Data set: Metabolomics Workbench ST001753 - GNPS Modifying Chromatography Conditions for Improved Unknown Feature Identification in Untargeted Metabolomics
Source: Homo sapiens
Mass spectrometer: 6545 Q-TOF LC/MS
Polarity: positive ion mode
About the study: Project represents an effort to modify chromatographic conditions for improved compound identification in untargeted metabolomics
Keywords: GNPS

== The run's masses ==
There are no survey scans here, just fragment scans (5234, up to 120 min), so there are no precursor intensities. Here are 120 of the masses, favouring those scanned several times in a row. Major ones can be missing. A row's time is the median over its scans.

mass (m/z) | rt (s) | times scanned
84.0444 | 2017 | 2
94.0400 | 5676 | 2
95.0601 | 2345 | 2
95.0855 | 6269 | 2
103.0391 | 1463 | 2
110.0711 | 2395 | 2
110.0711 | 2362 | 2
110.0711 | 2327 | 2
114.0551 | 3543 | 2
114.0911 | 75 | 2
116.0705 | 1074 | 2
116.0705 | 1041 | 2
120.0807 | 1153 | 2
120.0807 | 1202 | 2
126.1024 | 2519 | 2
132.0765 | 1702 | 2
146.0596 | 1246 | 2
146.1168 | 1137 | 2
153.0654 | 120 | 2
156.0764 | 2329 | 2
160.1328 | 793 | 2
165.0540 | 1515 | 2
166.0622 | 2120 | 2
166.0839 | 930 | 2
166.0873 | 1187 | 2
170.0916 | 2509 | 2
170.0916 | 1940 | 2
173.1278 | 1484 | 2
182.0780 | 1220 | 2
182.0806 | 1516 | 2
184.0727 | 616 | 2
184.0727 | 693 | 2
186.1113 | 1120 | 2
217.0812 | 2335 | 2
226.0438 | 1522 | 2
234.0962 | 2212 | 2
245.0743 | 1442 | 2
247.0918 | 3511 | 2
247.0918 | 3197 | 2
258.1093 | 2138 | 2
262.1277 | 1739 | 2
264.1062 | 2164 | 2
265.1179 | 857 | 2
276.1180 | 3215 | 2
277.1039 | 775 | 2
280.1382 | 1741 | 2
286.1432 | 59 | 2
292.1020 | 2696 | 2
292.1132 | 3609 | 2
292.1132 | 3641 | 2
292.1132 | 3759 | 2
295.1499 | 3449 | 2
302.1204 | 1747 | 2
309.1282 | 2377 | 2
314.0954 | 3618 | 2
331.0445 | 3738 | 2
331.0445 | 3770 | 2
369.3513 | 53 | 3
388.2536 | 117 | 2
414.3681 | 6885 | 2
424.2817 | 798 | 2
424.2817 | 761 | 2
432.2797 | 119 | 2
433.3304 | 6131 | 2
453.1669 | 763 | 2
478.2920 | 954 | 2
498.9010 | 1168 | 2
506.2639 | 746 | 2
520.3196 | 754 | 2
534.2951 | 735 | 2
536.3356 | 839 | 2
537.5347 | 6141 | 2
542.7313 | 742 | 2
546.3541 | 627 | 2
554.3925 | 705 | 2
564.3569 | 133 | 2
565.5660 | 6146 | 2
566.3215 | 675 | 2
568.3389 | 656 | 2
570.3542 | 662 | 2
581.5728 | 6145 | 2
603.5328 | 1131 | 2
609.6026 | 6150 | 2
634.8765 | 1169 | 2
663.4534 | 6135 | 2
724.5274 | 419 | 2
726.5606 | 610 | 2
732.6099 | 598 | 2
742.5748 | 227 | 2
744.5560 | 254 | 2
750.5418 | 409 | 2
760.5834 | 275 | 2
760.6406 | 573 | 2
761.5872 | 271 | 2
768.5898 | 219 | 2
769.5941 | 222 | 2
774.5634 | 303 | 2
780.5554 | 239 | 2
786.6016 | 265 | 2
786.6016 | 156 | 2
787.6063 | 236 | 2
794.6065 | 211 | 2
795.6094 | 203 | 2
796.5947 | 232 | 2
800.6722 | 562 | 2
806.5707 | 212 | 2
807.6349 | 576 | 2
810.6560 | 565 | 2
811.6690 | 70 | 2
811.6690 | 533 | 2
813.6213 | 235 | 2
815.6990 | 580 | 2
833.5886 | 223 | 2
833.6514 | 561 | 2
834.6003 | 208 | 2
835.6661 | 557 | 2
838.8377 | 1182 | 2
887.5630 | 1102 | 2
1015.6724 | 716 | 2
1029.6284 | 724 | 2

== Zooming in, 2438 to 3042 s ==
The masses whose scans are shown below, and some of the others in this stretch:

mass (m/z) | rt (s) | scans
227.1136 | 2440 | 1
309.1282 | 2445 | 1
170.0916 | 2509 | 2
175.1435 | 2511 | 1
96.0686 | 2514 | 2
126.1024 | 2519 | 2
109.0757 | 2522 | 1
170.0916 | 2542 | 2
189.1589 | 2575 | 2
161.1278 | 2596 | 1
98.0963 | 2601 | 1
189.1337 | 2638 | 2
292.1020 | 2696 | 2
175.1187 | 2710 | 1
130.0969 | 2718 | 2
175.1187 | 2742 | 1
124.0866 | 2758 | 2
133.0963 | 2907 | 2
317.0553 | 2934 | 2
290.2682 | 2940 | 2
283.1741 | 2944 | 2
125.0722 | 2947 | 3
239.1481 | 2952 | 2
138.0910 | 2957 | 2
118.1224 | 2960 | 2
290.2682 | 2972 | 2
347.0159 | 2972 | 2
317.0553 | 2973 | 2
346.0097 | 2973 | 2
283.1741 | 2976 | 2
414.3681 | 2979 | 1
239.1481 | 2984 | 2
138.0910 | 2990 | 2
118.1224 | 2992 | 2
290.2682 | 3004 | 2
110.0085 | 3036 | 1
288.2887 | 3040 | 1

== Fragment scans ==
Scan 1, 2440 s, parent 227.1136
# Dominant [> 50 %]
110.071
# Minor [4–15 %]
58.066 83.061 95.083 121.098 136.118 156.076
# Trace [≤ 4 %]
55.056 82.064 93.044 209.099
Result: C9H15N4O3+; most likely C9H14N4O3 as [M+H]+. No structure assigned.
Peak assignments:
- 156.076 C6H10N3O2+ (C3H5NO lost)
- 110.071 C5H8N3+
- 83.061 C4H7N2+
- 58.066 C3H8N+

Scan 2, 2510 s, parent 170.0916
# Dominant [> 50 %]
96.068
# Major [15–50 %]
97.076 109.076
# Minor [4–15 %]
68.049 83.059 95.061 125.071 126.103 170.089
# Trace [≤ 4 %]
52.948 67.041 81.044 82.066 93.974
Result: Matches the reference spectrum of 3-methylhistidine. Formula C7H11N3O2, ion [M+H]+, structure Cn1cncc1CC(N)C(=O)O. Stereochemistry is not determined.
Peak assignments:
- 126.103 C6H12N3+ (CO2 lost)
- 125.071 C6H9N2O+ (CH3NO lost)
- 109.076 C6H9N2+ (CH3NO2 lost)
- 97.076 C5H9N2+ (C2H3NO2 lost)
- 95.061 C5H7N2+ (C2H5NO2 lost)
- 83.059 C4H7N2+ (C3H5NO2 lost)
- 68.049 C4H6N+

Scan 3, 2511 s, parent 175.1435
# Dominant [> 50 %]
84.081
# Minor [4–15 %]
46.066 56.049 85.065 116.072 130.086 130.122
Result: C8H18N2O2, seen as [M+H]+. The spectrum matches N6,N6-Dimethyllysine, CN(C)CCCCC(N)C(=O)O (MSI level 2).
Peak assignments:
- 130.122 C7H16NO+ (CH3NO lost)
- 130.086 C6H12NO2+ (C2H7N lost)
- 85.065 C5H9O+ (C3H10N2O lost)
- 84.081 C5H10N+ (C3H9NO2 lost)
- 56.049 C3H6N+
- 46.066 C2H8N+

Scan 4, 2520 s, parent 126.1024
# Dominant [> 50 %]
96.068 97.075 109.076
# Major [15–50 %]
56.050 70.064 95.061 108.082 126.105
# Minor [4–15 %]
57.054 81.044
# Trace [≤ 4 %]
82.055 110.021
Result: C6H11N3, seen as [M+H]+. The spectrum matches 3-methylhistamine, Cn1cncc1CCN (MSI level 2). A positional isomer or stereoisomer could give the same spectrum.
Peak assignments:
- 109.076 C6H9N2+ (NH3 lost)
- 97.075 C5H9N2+ (CH3N lost)
- 95.061 C5H7N2+ (CH5N lost)
- 81.044 C4H5N2+ (C2H7N lost)
- 70.064 C4H8N+ (C2H4N2 lost)
- 56.050 C3H6N+ (C3H6N2 lost)

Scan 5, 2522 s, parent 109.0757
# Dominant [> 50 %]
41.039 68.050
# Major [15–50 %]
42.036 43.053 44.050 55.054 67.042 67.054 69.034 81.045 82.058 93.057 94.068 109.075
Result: Appears at about the same time as scan 4, and the two masses fit one molecule, C6H11N3, as [M+H]+ there and [M+H-NH3]+ here. That would make the ion C6H9N2+.
Peak assignments:
- 109.075 C6H9N2+ (precursor)
- 93.057 C6H7N+•
- 81.045 C4H5N2+ (C2H4 lost)
- 68.050 C4H6N+ (C2H3N lost)
- 67.054 C5H7+ (CH2N2 lost)
- 55.054 C4H7+ (C2H2N2 lost)
- 44.050 C2H6N+ (C4H3N lost)
- 43.053 C3H7+ (C3H2N2 lost)
- 41.039 C3H5+ (C3H4N2 lost)

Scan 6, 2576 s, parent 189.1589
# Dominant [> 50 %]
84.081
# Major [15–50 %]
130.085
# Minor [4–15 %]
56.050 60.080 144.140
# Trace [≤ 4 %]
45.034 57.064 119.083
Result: [M+H]+ of Nepsilon,nepsilon,nepsilon-trimethyllysine (C9H20N2O2); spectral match. C[N+](C)(C)CCCCC(N)C(=O)[O-].
Peak assignments:
- 84.081 C5H10N+
- 60.080 C3H10N+ protonated trimethylamine
- 56.050 C3H6N+

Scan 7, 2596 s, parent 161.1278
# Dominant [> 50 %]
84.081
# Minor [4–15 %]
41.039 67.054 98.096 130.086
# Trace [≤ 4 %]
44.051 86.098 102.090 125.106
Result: [M+H]+, C7H16N2O2, CNCCCCC(N)C(=O)O, N-Methyllysine [level 2].
Peak assignments:
- 130.086 C6H12NO2+ (CH5N lost)
- 98.096 C6H12N+ (CH5NO2 lost)
- 84.081 C5H10N+ (C2H7NO2 lost)
- 67.054 C5H7+

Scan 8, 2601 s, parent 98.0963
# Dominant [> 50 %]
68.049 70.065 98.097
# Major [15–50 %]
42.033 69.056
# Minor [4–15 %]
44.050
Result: Ion formula C6H12N+; adduct and structure open.
Chance of each structure:
- 1-methylpiperidin-3-ol, CN1CCCC(O)C1 as [M+H-H2O]+ (0.10)
- 1-methyl-1-azoniabicyclo[3.1.0]hexane, C[N+]12CCCC1C2 as [M]+ (0.05)
- 1-ethyl-3,4-dihydro-2H-pyrrol-1-ium, CC[N+]1=CCCC1 as [M]+ (0.03)
- other (0.82)
Peak assignments:
- 98.097 C6H12N+ (precursor)
- 70.065 C4H8N+ (C2H4 lost)
- 68.049 C4H6N+ (C2H6 lost)
- 44.050 C2H6N+ (C4H6 lost)
- 42.033 C2H4N+ (C4H8 lost)

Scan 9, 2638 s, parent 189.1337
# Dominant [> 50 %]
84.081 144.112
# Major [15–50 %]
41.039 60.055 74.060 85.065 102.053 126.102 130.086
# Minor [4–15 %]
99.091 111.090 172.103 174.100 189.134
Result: Level 3: C7H16N4O2 | [M+H]+ | Homoarginine or isomer | N=C(N)NCCCCC(N)C(=O)O.
Peak assignments:
- 189.134 C7H17N4O2+ (precursor)
- 144.112 C6H14N3O+ (CH3NO lost)
- 130.086 C6H12NO2+ (CH5N3 lost)
- 126.102 C6H12N3+ (CH5NO2 lost)
- 99.091 C5H11N2+ (C2H6N2O2 lost)
- 85.065 C5H9O+
- 84.081 C5H10N+

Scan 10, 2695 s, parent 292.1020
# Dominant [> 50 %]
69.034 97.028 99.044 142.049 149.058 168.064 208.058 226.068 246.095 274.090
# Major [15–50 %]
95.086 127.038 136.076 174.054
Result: Ion formula C11H18NO8+; adduct and structure open.
Peak assignments:
- 274.090 C11H16NO7+ (H2O lost)
- 246.095 C10H16NO6+ (CH2O2 lost)
- 174.054 C10H8NO2+
- 142.049 C6H8NO3+
- 136.076 C8H10NO+
- 127.038 C6H7O3+
- 99.044 C5H7O2+
- 97.028 C5H5O2+
- 95.086 C7H11+
- 69.034 C4H5O+

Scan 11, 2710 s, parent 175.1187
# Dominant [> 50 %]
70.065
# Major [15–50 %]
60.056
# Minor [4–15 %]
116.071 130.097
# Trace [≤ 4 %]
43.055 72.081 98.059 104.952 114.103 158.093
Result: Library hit: Arginine; C6H14N4O2; [M+H]+; N=C(N)NCCCC(N)C(=O)O. No standard was run, so an isomer is possible.
Peak assignments:
- 130.097 C5H12N3O+ (CH3NO lost)
- 116.071 C5H10NO2+ (CH5N3 lost)
- 72.081 C4H10N+
- 70.065 C4H8N+

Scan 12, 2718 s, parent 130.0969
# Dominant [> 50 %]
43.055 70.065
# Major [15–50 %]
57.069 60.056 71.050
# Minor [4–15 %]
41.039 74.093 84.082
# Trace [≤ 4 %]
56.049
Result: C5H12N3O+; most likely C5H11N3O as [M+H]+. No structure assigned.
Chance of each structure:
- 4-guanidinobutanal, N=C(N)NCCCC=O as [M+H]+ (0.34)
- 1-(diaminomethylidene)pyrrolidin-1-ium-2-ol, NC(N)=[N+]1CCCC1O as [M+H]+ (0.11)
- other (0.55)
Peak assignments:
- 71.050 C4H7O+ (CH5N3 lost)
- 70.065 C4H8N+ (CH4N2O lost)
- 57.069 C4H9+ (CH3N3O lost)
- 43.055 C3H7+ (C2H5N3O lost)
- 41.039 C3H5+ (C2H7N3O lost)

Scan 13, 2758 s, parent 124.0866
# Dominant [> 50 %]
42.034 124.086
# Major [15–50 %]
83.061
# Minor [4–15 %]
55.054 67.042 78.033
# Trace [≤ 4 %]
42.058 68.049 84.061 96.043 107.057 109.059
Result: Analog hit: 2,3,5-Trimethylpyrazine | Cc1cnc(C)c(C)n1 | [M+H]+ | delta +0.9952 | +N -CH. Likely C6H9N3, observed as [M+H]+. The scaffold is a hypothesis.
Peak assignments:
- 124.086 C6H10N3+ (precursor)
- 83.061 C4H7N2+ (C2H3N lost)
- 78.033 C5H4N+ (CH6N2 lost)
- 55.054 C4H7+ (C2H3N3 lost)
- 42.034 C2H4N+ (C4H6N2 lost)

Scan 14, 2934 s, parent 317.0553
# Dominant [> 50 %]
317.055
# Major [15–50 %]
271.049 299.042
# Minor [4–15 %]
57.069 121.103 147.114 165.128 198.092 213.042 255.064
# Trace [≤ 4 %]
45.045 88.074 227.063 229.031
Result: Best ion formula, uncertain: C13H12F3N2O2S+. This scan alone may not settle the call.

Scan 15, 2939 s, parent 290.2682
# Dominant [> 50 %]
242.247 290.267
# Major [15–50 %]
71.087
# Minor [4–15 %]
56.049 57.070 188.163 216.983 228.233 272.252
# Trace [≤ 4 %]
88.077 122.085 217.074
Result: Best ion formula, uncertain: C16H36NO3+. This scan alone may not settle the call.
Chance of each structure for C16H32O3 [M+NH4]+:
- 16-hydroxypalmitic acid, O=C(O)CCCCCCCCCCCCCCCO (0.15)
- other (0.85)
Peak assignments:
- 290.267 C16H36NO3+ (precursor)
- 242.247 C15H32NO+ (CH4O2 lost)
- 228.233 C14H30NO+ (C2H6O2 lost)
- 57.070 C4H9+
- 56.049 C3H6N+

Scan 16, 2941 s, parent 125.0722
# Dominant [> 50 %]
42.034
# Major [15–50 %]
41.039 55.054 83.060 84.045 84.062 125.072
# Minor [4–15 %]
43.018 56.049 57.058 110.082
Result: C6H9N2O+; most likely C6H8N2O as [M+H]+. No structure assigned.
Chance of each structure for C6H8N2O [M+H]+:
- 2,4-dimethyl-1H-pyrimidin-6-one, Cc1cc(=O)[nH]c(C)n1 (0.07)
- 2,5-dimethyl-5H-pyrimidin-4-one, CC1=NC(=O)C(C)C=N1 (0.07)
- 5-methyl-7,7a-dihydroimidazo[5,1-b][1,3]oxazole, CC1=NCC2OC=CN12 (0.06)
- 7-methyl-1,4-dihydro-1,4-diazepin-5-one, CC1=CC(=O)NC=CN1 (0.05)
- other (0.75)
Peak assignments:
- 84.045 C4H6NO+ (C2H3N lost)
- 83.060 C4H7N2+ (C2H2O lost)
- 56.049 C3H6N+ (C3H3NO lost)
- 55.054 C4H7+ (C2H2N2O lost)
- 43.018 C2H3O+ (C4H6N2 lost)
- 42.034 C2H4N+ (C4H5NO lost)
- 41.039 C3H5+ (C3H4N2O lost)

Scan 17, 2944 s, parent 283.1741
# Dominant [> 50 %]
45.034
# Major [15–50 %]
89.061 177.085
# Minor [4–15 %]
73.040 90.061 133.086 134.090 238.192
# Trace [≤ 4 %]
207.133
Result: [M+H]+ of C12H26O7, probably Hexaethylene glycol, OCCOCCOCCOCCOCCOCCO. This scan alone may not settle the call.
Chance of each structure for C12H26O7 [M+H]+:
- Hexaethylene glycol, OCCOCCOCCOCCOCCOCCO (0.79)
- other (0.21)
Peak assignments:
- 133.086 C6H13O3+
- 45.034 C2H5O+

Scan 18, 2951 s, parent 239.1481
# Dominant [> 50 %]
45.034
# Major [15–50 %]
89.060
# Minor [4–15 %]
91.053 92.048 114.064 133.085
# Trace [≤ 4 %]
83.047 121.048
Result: [M+H]+ of C10H22O6; probably pentaethylene glycol, OCCOCCOCCOCCOCCO or a near isomer. Likely class: Organooxygen compounds.
Chance of each structure for C10H22O6 [M+H]+:
- pentaethylene glycol, OCCOCCOCCOCCOCCO (0.38)
- other (0.62)
Peak assignments:
- 133.085 C6H13O3+
- 91.053 C7H7+
- 89.060 C4H9O2+
- 45.034 C2H5O+

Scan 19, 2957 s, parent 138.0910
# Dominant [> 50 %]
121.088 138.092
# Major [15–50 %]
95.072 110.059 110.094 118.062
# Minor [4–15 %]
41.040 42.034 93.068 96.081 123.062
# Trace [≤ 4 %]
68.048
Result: Best ion formula, uncertain: C8H12NO+. The call may need more than this one scan.
Peak assignments:
- 138.092 C8H12NO+ (precursor)
- 121.088 C8H11N+•
- 96.081 C6H10N+ (C2H2O lost)
- 42.034 C2H4N+ (C6H8O lost)

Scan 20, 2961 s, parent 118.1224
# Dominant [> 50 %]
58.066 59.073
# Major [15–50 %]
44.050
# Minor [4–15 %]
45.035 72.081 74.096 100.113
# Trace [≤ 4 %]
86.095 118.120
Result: [M+H]+ of C6H15NO, probably N,N-Diethylethanolamine, CCN(CC)CCO.
Chance of each structure for C6H15NO [M+H]+:
- N,N-Diethylethanolamine, CCN(CC)CCO (0.80)
- other (0.20)
Peak assignments:
- 100.113 C6H14N+ (H2O lost)
- 74.096 C4H12N+ (C2H4O lost)
- 72.081 C4H10N+ (C2H6O lost)
- 58.066 C3H8N+ (C3H8O lost)
- 44.050 C2H6N+ (C4H10O lost)

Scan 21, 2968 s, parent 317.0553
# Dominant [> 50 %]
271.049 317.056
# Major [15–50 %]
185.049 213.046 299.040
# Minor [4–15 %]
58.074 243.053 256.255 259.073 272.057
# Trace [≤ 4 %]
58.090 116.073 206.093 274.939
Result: Losses from the precursor: CH2O2 to 271.049. Formula candidates: C10H13N4O6S+, score 0.12.

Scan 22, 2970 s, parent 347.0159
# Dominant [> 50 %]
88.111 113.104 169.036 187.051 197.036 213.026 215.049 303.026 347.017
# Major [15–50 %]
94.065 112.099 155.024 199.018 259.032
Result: Tentatively O=C(O)c1cnn(-c2nc3cc(OC(F)(F)F)c(Cl)cc3[nH]2)c1 or a related isomer (C12H6ClF3N4O3, [M+H]+). This scan alone may not settle the call.
Chance of each structure for C12H6ClF3N4O3 [M+H]+:
- O=C(O)c1cnn(-c2nc3cc(OC(F)(F)F)c(Cl)cc3[nH]2)c1 (0.32)
- other (0.68)
Peak assignments:
- 347.017 C12H7ClF3N4O3+ (precursor)
- 303.026 C11H7ClF3N4O+ (CO2 lost)
- 259.032 C10H6F3N2O3+ (C2HClN2 lost)
- 213.026 C9H4F3N2O+
- 197.036 C8H6FN2O3+
- 187.051 C10H7N2O2+
- 169.036 C5H5N4O3+

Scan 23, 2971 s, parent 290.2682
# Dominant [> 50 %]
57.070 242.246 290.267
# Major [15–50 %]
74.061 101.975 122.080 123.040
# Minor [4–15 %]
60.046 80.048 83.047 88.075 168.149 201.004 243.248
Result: Tentatively N,N-bis(2-hydroxyethyl)dodecan-1-amine oxide, CCCCCCCCCCCC[N+]([O-])(CCO)CCO or a related isomer (C16H35NO3, [M+H]+). This scan alone may not settle the call.
Peak assignments:
- 290.267 C16H36NO3+ (precursor)
- 242.246 C15H32NO+ (CH4O2 lost)
- 122.080 C4H12NO3+
- 88.075 C4H10NO+
- 74.061 C3H8NO+
- 57.070 C4H9+

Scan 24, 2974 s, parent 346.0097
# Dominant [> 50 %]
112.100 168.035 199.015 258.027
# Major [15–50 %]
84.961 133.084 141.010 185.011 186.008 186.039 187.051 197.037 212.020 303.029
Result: Unknown.

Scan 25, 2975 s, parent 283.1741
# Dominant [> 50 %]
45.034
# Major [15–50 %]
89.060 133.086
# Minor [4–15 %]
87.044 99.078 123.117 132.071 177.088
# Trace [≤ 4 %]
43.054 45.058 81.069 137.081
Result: [M+H]+ of C12H26O7; best candidate, uncertain: Hexaethylene glycol, OCCOCCOCCOCCOCCOCCO.
Chance of each structure for C12H26O7 [M+H]+:
- Hexaethylene glycol, OCCOCCOCCOCCOCCOCCO (0.68)
- other (0.32)
Peak assignments:
- 133.086 C6H13O3+
- 123.117 C9H15+
- 89.060 C4H9O2+
- 87.044 C4H7O2+
- 45.034 C2H5O+

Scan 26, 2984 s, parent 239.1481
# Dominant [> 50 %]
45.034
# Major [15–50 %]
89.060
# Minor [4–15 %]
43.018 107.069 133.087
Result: [M+H]+ of C10H22O6; best candidate, uncertain: pentaethylene glycol, OCCOCCOCCOCCOCCO.
Chance of each structure for C10H22O6 [M+H]+:
- pentaethylene glycol, OCCOCCOCCOCCOCCO (0.51)
- other (0.49)
Peak assignments:
- 89.060 C4H9O2+
- 45.034 C2H5O+
- 43.018 C2H3O+

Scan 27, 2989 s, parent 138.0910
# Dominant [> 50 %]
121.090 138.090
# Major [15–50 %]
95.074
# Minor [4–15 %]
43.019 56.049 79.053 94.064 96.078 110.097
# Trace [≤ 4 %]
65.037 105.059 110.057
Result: Ion formula C8H12NO+; adduct and structure open. This scan alone may not settle the call.

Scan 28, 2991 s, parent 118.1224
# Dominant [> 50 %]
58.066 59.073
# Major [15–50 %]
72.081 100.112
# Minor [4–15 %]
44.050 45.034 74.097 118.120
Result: [M+H]+ of C6H15NO, probably N,N-Diethylethanolamine, CCN(CC)CCO.
Chance of each structure for C6H15NO [M+H]+:
- N,N-Diethylethanolamine, CCN(CC)CCO (0.80)
- other (0.20)
Peak assignments:
- 100.112 C6H14N+ (H2O lost)
- 72.081 C4H10N+ (C2H6O lost)
- 58.066 C3H8N+ (C3H8O lost)
- 45.034 C2H5O+ (C4H11N lost)
- 44.050 C2H6N+ (C4H10O lost)

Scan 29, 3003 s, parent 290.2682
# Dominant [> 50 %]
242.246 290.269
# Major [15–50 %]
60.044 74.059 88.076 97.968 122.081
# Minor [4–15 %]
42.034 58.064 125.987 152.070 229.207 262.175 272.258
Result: Best ion formula, uncertain: C16H36NO3+.
Peak assignments:
- 290.269 C16H36NO3+ (precursor)
- 272.258 C16H34NO2+ (H2O lost)
- 242.246 C15H32NO+ (CH4O2 lost)
- 122.081 C4H12NO3+
- 88.076 C4H10NO+
- 60.044 C2H6NO+
- 58.064 C3H8N+
- 42.034 C2H4N+

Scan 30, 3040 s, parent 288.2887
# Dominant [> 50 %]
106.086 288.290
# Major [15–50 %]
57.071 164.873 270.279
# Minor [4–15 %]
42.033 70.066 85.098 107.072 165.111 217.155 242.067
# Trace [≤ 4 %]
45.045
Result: C17H38NO2+; most likely C17H37NO2 as [M+H]+. No structure assigned.
Chance of each structure for C17H34O2 [M+NH4]+:
- Methyl hexadecanoate, CCCCCCCCCCCCCCCC(=O)OC (0.19)
- other (0.81)
Peak assignments:
- 288.290 C17H38NO2+ (precursor)
- 270.279 C17H36NO+ (H2O lost)
- 106.086 C4H12NO2+
- 70.066 C4H8N+
- 57.071 C4H9+
- 42.033 C2H4N+

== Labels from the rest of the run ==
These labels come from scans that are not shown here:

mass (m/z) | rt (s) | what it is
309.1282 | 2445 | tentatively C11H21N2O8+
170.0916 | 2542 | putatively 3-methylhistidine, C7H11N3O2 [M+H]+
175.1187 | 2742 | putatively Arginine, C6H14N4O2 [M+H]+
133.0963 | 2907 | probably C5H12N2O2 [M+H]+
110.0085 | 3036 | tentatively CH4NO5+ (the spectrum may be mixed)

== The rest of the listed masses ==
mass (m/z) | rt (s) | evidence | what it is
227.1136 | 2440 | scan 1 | probably C9H14N4O3 [M+H]+
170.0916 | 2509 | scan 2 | putatively 3-methylhistidine, C7H11N3O2 [M+H]+
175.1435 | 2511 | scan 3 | putatively N6,N6-Dimethyllysine, C8H18N2O2 [M+H]+
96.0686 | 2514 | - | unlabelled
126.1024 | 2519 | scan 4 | putatively 3-methylhistamine, C6H11N3 [M+H]+
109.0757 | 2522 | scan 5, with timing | probably [M+H-NH3]+ of the molecule that gives 126.1024 (putatively 3-methylhistamine)
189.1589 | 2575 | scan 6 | putatively Nepsilon,nepsilon,nepsilon-trimethyllysine, C9H20N2O2 [M+H]+
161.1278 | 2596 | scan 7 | putatively N-Methyllysine, C7H16N2O2 [M+H]+
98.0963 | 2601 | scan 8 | C6H12N+
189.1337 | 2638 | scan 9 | tentatively Homoarginine or an isomer, C7H16N4O2 [M+H]+
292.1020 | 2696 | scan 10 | C11H18NO8+
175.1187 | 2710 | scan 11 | putatively Arginine, C6H14N4O2 [M+H]+
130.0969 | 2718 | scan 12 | probably C5H11N3O [M+H]+
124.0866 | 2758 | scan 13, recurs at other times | probably C6H9N3 [M+H]+ (perhaps background, or a peak's tail)
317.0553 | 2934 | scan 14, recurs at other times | tentatively C13H12F3N2O2S+ (perhaps background, or a peak's tail)
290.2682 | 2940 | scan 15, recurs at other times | tentatively C16H36NO3+ (perhaps background, or a peak's tail)
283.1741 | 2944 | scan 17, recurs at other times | likely Hexaethylene glycol, C12H26O7 [M+H]+, usually a lab contaminant (perhaps background, or a peak's tail)
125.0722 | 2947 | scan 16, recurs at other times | probably C6H8N2O [M+H]+ (perhaps background, or a peak's tail)
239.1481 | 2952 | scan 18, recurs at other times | likely pentaethylene glycol or an isomer, C10H22O6 [M+H]+, usually a lab contaminant (perhaps background, or a peak's tail)
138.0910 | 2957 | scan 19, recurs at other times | tentatively C8H12NO+ (perhaps background, or a peak's tail)
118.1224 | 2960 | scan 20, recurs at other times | likely N,N-Diethylethanolamine, C6H15NO [M+H]+, usually a lab contaminant (perhaps background, or a peak's tail)
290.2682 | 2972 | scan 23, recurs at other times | tentatively N,N-bis(2-hydroxyethyl)dodecan-1-amine oxide or an isomer, C16H35NO3 [M+H]+, usually a lab contaminant (perhaps background, or a peak's tail)
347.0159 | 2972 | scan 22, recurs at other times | tentatively O=C(O)c1cnn(-c2nc3cc(OC(F)(F)F)c(Cl)cc3[nH]2)c1 or an isomer, C12H6ClF3N4O3 [M+H]+ (perhaps background, or a peak's tail)
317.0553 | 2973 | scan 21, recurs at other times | unlabelled (perhaps background, or a peak's tail)
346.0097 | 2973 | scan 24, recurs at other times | unlabelled (perhaps background, or a peak's tail)
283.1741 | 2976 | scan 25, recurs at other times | tentatively Hexaethylene glycol, C12H26O7 [M+H]+, usually a lab contaminant (perhaps background, or a peak's tail)
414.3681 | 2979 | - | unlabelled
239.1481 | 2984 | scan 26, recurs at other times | tentatively pentaethylene glycol, C10H22O6 [M+H]+, usually a lab contaminant (perhaps background, or a peak's tail)
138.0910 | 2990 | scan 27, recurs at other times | probably C8H12NO+ (perhaps background, or a peak's tail)
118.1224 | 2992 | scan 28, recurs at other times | likely N,N-Diethylethanolamine, C6H15NO [M+H]+, usually a lab contaminant (perhaps background, or a peak's tail)
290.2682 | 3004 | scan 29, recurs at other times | tentatively C16H36NO3+ (perhaps background, or a peak's tail)
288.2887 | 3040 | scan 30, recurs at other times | probably C17H37NO2 [M+H]+ (perhaps background, or a peak's tail)

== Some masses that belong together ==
- At 2519 s, 2 masses probably come from one molecule, putatively 3-methylhistamine (C6H11N3): 126.1024 [M+H]+ and 109.0757 [M+H-NH3]+.